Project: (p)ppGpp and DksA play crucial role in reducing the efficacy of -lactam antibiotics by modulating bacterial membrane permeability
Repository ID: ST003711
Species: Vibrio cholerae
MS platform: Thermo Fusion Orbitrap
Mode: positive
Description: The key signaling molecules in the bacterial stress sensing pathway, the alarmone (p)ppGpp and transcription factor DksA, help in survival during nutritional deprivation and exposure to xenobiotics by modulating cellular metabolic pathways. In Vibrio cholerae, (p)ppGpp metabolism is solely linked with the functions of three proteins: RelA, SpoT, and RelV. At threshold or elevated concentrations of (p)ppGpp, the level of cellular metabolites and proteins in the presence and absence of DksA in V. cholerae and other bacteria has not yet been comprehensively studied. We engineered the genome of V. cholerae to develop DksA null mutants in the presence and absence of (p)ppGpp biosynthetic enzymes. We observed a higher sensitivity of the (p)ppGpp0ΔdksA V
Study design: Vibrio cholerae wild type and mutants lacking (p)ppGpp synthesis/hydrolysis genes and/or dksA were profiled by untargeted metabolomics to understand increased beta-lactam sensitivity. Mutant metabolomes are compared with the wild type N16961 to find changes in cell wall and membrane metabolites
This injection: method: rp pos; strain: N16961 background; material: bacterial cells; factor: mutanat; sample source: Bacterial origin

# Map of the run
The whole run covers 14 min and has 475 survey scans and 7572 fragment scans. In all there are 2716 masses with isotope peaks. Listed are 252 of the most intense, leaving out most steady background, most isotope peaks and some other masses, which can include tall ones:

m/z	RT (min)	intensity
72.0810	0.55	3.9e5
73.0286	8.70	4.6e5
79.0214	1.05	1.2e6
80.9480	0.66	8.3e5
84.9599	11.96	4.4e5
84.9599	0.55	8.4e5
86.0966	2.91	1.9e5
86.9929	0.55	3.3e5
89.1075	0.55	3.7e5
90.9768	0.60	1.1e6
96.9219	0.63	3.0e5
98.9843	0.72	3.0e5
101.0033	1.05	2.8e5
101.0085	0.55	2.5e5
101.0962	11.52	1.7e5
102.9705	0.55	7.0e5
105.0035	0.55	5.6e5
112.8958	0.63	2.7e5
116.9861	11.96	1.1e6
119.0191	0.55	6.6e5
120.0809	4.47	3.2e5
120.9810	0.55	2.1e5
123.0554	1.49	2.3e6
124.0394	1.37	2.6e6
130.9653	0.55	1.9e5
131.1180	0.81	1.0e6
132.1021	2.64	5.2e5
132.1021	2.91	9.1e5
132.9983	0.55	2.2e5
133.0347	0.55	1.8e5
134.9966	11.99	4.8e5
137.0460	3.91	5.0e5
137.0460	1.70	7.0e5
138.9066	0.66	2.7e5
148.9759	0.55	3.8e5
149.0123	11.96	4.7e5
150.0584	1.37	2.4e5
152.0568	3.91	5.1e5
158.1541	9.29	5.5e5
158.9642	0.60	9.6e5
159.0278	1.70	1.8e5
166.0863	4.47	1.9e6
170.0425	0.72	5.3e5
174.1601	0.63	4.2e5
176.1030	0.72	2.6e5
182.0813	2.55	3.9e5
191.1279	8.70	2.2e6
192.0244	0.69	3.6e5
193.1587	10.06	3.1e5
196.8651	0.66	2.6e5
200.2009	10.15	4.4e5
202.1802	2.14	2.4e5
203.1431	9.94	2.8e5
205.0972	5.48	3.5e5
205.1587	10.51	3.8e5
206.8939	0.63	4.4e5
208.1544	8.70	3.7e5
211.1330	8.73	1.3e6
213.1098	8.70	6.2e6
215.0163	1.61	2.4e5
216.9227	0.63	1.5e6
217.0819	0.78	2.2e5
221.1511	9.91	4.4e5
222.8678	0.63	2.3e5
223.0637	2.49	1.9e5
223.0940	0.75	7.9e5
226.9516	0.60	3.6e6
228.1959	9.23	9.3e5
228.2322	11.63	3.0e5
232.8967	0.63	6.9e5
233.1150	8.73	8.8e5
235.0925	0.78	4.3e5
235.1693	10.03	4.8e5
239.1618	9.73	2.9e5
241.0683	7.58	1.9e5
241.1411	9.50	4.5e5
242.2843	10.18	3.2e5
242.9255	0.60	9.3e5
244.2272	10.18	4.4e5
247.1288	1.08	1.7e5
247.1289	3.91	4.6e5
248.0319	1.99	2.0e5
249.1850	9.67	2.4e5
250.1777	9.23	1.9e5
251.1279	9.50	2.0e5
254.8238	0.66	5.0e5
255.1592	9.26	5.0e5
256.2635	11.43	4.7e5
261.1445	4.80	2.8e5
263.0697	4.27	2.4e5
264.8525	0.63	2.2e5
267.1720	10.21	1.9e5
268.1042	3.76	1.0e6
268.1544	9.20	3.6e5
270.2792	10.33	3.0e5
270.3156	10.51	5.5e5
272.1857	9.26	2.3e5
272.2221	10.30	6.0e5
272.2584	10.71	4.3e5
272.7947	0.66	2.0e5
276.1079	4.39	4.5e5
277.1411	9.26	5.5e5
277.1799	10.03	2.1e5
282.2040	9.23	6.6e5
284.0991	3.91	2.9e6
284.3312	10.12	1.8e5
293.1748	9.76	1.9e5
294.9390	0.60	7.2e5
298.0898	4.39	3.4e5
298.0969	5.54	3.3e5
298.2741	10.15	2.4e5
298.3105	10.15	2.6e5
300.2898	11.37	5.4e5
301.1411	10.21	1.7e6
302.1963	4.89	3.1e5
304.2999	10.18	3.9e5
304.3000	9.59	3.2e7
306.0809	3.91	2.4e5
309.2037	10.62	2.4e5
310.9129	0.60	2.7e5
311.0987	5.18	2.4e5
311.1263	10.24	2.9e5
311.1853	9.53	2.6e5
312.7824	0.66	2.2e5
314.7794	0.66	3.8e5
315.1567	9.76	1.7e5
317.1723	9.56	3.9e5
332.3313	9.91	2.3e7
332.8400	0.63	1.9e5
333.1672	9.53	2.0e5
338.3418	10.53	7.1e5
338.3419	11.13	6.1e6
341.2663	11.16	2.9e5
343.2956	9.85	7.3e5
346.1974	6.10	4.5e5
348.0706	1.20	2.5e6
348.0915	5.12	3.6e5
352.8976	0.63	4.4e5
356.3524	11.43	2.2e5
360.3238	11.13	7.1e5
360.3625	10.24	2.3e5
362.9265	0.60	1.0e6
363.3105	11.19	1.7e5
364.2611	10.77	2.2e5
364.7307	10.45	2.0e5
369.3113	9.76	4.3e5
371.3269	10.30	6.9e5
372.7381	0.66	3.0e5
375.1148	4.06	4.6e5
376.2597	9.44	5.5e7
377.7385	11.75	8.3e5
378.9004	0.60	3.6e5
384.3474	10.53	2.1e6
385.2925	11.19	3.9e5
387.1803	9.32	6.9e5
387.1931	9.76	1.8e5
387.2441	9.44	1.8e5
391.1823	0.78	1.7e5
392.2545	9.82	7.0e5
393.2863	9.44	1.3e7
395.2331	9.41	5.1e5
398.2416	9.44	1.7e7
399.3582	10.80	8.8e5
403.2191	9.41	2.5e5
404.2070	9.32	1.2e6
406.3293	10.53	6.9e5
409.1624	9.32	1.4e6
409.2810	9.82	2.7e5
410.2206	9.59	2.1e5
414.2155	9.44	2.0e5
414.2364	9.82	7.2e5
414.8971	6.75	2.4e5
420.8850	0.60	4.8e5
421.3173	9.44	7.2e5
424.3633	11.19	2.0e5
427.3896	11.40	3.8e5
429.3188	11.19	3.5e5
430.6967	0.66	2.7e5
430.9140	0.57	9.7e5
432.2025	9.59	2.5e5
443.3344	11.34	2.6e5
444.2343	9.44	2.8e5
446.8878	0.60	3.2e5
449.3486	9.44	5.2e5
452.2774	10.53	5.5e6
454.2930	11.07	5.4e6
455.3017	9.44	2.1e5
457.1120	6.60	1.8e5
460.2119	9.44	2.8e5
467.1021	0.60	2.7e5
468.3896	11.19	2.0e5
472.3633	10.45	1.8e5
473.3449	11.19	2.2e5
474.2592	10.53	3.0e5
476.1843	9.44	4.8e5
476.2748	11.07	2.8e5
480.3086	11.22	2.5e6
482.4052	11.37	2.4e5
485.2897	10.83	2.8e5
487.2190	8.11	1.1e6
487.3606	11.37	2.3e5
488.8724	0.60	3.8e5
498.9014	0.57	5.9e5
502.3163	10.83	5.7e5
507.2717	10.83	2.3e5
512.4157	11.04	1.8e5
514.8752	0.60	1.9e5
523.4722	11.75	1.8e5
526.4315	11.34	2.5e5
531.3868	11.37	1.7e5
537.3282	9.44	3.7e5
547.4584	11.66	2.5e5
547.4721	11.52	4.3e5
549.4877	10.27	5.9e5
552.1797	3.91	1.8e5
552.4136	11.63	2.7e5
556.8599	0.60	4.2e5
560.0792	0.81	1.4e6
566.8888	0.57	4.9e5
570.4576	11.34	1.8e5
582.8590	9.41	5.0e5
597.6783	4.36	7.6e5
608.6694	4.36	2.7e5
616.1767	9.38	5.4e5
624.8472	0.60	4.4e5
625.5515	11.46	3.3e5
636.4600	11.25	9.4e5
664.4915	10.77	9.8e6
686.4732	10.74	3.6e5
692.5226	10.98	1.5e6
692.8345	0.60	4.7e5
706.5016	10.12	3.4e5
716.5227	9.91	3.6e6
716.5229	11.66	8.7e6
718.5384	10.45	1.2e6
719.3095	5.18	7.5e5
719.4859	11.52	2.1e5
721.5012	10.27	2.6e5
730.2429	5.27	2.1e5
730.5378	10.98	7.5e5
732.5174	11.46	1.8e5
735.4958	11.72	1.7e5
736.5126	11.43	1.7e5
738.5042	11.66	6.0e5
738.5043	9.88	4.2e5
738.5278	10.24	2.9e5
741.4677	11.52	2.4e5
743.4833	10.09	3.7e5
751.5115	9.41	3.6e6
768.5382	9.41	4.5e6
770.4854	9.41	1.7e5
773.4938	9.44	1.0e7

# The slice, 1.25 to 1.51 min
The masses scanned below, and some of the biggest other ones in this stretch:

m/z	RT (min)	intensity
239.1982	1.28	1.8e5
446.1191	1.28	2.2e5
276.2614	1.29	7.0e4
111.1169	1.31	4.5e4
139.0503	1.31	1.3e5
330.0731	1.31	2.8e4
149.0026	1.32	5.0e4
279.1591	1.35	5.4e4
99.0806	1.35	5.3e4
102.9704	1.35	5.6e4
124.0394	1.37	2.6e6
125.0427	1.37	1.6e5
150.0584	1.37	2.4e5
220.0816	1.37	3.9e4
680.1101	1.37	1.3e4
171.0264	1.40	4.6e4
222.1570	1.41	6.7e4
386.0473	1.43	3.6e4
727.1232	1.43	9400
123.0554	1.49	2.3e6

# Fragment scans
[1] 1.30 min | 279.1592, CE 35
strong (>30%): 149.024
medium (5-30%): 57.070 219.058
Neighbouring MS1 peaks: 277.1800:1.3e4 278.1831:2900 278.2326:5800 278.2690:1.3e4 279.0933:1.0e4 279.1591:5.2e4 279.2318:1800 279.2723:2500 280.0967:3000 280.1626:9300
Likely Dibutyl phthalate, CCCCOC(=O)c1ccccc1C(=O)OCCCC or a close isomer (C16H22O4, [M+H]+). Likely class: Benzene and substituted derivatives.

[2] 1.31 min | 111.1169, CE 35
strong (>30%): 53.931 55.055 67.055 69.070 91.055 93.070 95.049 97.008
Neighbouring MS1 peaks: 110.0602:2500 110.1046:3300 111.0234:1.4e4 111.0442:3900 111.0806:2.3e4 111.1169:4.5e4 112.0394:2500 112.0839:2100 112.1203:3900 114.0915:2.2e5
Neutral losses: C3H6 to 69.070, C4H8 to 55.055. Composition C8H15+; not identified further. The spectrum may be mixed.

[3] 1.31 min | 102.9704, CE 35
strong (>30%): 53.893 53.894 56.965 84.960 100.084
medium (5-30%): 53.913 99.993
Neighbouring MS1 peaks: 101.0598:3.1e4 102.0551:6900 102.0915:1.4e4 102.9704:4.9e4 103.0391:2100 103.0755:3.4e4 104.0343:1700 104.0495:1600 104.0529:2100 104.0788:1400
Likely inorganic or metal-containing ion.

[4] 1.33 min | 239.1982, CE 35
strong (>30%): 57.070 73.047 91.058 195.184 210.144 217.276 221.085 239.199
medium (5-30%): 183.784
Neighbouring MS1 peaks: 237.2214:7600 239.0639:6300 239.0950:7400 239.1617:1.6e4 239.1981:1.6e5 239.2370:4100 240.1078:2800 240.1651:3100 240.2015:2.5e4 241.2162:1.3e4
Likely siloxane background ion.

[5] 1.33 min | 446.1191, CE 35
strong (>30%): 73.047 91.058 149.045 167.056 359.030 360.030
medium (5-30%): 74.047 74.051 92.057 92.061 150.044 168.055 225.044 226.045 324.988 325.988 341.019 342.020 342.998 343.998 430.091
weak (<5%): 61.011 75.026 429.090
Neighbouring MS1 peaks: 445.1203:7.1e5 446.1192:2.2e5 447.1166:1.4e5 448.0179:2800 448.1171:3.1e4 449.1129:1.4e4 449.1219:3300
Likely siloxane background ion.

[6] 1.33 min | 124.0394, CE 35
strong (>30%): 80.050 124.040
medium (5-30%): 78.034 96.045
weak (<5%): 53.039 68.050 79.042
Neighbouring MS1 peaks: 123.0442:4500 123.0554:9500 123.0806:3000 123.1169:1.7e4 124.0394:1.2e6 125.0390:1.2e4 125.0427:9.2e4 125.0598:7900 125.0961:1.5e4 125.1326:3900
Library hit: nicotinic acid; C6H5NO2; [M+H]+; O=C(O)c1cccnc1. The isomer Isonicotinic acid (O=C(O)c1ccncc1) fits about as well.

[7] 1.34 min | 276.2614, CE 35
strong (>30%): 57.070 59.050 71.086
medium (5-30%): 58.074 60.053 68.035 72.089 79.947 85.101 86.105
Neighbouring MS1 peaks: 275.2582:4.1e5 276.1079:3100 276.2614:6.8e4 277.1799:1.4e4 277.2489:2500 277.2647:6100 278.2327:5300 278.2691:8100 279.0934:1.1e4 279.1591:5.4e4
Likely formula C16H34O3 ([M+H]+, ion C16H35O3+). The selected precursor is its M+1 isotope peak.

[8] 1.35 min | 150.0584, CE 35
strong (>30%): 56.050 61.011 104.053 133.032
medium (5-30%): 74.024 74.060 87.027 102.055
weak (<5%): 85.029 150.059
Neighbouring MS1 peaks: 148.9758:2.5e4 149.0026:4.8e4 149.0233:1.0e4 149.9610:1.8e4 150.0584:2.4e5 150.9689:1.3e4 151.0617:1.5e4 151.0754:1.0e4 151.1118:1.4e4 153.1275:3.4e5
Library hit: Methionine; C5H11NO2S; [M+H]+; CSCCC(N)C(=O)O. Stereochemistry is not determined.

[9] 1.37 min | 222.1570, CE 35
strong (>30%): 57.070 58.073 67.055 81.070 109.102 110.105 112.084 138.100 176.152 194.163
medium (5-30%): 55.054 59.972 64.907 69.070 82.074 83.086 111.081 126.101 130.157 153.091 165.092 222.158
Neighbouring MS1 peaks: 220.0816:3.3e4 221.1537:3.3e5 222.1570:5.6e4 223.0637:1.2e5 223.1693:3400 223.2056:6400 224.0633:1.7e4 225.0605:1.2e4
Neutral losses: CO to 194.163, CH2O2 to 176.152. Tentatively 2,6-Di-tert-butyl-1,4-benzoquinone, CC(C)(C)C1=CC(=O)C=C(C(C)(C)C)C1=O (C14H20O2, [M+H]+). The selected precursor is its M+1 isotope peak.

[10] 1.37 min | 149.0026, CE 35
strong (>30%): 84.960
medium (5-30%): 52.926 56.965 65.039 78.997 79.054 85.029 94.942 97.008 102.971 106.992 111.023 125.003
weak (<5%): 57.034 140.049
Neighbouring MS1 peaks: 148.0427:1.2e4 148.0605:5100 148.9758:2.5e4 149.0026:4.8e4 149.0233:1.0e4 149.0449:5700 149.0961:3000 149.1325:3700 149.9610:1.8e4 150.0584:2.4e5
Probably not a sample metabolite as such: calcium adduct ion, CaC5H5N2O+. The spectrum may be mixed.

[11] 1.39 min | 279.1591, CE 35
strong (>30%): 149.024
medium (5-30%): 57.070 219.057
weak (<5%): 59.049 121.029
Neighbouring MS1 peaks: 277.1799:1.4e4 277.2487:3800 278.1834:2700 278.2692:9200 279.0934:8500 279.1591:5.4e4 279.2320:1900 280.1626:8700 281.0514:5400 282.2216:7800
Likely Dibutyl phthalate, CCCCOC(=O)c1ccccc1C(=O)OCCCC or a close isomer (C16H22O4, [M+H]+).

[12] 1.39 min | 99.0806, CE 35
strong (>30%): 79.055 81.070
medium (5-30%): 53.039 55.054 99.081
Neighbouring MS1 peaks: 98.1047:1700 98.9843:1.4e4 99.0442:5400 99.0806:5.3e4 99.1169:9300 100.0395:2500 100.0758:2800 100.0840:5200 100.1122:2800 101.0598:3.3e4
Neutral losses: H2O to 81.070, C2H6O to 53.039. Likely formula C6H10O ([M+H]+, ion C6H11O+).
Structure candidates for C6H10O [M+H]+, most likely first: Cyclohexanone, O=C1CCCCC1, p=21%; 3-methylcyclopentanone, CC1CCC(=O)C1, p=8%; 4-hexen-3-one, CC=CC(=O)CC, p=7%; not listed, p=64%

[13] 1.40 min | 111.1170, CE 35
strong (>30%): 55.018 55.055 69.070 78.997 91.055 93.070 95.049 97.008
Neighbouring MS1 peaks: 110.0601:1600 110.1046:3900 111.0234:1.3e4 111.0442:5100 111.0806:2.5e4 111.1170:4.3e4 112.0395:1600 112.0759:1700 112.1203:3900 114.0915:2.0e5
Neutral losses: C3H6 to 69.070, C4H8 to 55.055. Composition C8H15+; not identified further. Much of the strong signal is not assigned to this ion. The spectrum may be mixed.

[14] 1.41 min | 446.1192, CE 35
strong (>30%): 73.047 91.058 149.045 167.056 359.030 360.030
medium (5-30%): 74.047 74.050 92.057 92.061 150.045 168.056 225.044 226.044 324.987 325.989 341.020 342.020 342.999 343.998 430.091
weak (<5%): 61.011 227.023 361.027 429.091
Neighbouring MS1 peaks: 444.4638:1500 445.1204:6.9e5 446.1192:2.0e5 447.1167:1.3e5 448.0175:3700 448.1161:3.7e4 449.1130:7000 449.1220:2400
Likely siloxane background ion.

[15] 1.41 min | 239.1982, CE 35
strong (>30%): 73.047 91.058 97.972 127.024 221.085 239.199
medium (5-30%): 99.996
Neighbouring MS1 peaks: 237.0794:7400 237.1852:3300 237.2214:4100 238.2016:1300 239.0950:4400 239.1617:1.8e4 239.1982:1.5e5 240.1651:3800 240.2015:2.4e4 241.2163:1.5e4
Likely siloxane background ion.

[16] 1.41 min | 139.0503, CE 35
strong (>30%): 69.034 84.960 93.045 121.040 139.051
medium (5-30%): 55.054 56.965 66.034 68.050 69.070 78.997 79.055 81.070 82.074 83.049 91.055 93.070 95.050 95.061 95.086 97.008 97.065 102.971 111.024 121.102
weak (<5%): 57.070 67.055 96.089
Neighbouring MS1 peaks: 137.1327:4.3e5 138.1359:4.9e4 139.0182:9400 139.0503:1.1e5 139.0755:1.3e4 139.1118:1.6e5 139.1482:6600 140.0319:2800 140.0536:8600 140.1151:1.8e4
Likely formula C6H6N2O2 ([M+H]+, ion C6H7N2O2+).
Structure candidates for C6H6N2O2 [M+H]+, most likely first: Urocanic acid, O=C(O)C=Cc1cnc[nH]1, p=44%; 2-(1H-pyrimidin-6-ylidene)acetic acid, O=C(O)C=C1C=CN=CN1, p=10%; 2-cyanoethyl-isoxazolin-5-one, N#CCCC1=NOC(=O)C1, p=3%; 1H-1,4-diazepine-7-carboxylic acid, O=C(O)C1=CC=NC=CN1, p=3%; 3-imino-4H-pyridine-2-carboxylic acid, N=C1CC=CN=C1C(=O)O, p=3%; not listed, p=37%

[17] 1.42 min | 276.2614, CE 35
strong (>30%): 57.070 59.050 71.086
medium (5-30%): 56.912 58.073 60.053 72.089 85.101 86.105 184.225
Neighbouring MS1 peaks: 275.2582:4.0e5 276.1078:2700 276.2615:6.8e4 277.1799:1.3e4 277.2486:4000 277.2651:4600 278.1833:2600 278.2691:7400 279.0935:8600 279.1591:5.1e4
Likely formula C16H34O3 ([M+H]+, ion C16H35O3+). The selected precursor is its M+1 isotope peak.

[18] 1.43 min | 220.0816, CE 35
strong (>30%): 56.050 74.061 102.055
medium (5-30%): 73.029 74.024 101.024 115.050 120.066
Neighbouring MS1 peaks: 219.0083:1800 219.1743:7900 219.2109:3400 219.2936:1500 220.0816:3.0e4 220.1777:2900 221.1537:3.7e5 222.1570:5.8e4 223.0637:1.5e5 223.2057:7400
O-succinyl-homoserine, C8H13NO6, [M+H]+, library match (level 2). SMILES NC(CCOC(=O)CCC(=O)O)C(=O)O Regioisomers cannot be ruled out by MS2.

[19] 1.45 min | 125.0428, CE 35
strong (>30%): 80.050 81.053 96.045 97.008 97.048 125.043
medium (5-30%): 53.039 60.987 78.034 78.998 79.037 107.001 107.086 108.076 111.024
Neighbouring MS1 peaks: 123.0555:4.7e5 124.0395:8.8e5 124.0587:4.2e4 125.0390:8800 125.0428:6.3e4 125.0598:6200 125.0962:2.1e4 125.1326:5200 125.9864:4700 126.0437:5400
Neutral losses: CO to 97.048, CO2 to 81.053. Composition C6H6NO2+; not identified further. The selected precursor is its M+1 isotope peak.

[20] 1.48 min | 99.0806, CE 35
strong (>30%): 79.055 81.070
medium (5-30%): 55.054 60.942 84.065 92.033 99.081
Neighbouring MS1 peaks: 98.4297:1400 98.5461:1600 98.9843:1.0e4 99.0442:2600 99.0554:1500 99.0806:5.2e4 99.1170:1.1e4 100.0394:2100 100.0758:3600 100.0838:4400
Likely formula C6H10O ([M+H]+, ion C6H11O+).
Structure candidates for C6H10O [M+H]+, most likely first: Cyclohexanone, O=C1CCCCC1, p=21%; 3-methylcyclopentanone, CC1CCC(=O)C1, p=8%; 4-hexen-3-one, CC=CC(=O)CC, p=7%; not listed, p=64%

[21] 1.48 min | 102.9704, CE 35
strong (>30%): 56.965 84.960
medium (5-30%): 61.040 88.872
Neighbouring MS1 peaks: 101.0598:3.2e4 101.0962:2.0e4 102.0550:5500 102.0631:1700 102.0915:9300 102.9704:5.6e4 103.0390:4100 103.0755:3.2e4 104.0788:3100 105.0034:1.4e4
Likely inorganic or metal-containing ion.

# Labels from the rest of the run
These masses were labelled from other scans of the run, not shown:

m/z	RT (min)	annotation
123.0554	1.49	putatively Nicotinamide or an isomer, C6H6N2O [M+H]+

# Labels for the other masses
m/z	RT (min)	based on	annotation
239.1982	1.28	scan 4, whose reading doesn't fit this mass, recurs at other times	unknown (perhaps background, or a peak's tail)
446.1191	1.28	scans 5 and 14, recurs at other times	probably a siloxane background ion (perhaps background, or a peak's tail)
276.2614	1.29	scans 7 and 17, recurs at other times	perhaps an isotope peak of C16H35O3+ (perhaps background, or a peak's tail)
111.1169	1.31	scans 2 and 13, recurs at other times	probably C8H15+ (the spectrum may be mixed) (perhaps background, or a peak's tail)
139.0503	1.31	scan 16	probably C6H6N2O2 [M+H]+
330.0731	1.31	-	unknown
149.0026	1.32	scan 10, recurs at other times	probably a calcium adduct ion (perhaps background, or a peak's tail)
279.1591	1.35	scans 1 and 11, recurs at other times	likely Dibutyl phthalate or an isomer, C16H22O4 [M+H]+, usually a lab contaminant (perhaps background, or a peak's tail)
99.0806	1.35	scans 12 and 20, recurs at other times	probably C6H10O [M+H]+ (perhaps background, or a peak's tail)
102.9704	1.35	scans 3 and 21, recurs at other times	probably an inorganic or metal-containing ion (perhaps background, or a peak's tail)
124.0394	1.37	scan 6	putatively nicotinic acid or an isomer, C6H5NO2 [M+H]+
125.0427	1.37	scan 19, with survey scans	probably an isotope peak of 124.0394
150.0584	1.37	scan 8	putatively Methionine, C5H11NO2S [M+H]+
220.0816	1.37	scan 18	putatively O-succinyl-homoserine, C8H13NO6 [M+H]+
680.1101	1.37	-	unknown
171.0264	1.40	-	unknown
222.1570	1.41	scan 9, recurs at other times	perhaps an isotope peak of C14H21O2+ (perhaps background, or a peak's tail)
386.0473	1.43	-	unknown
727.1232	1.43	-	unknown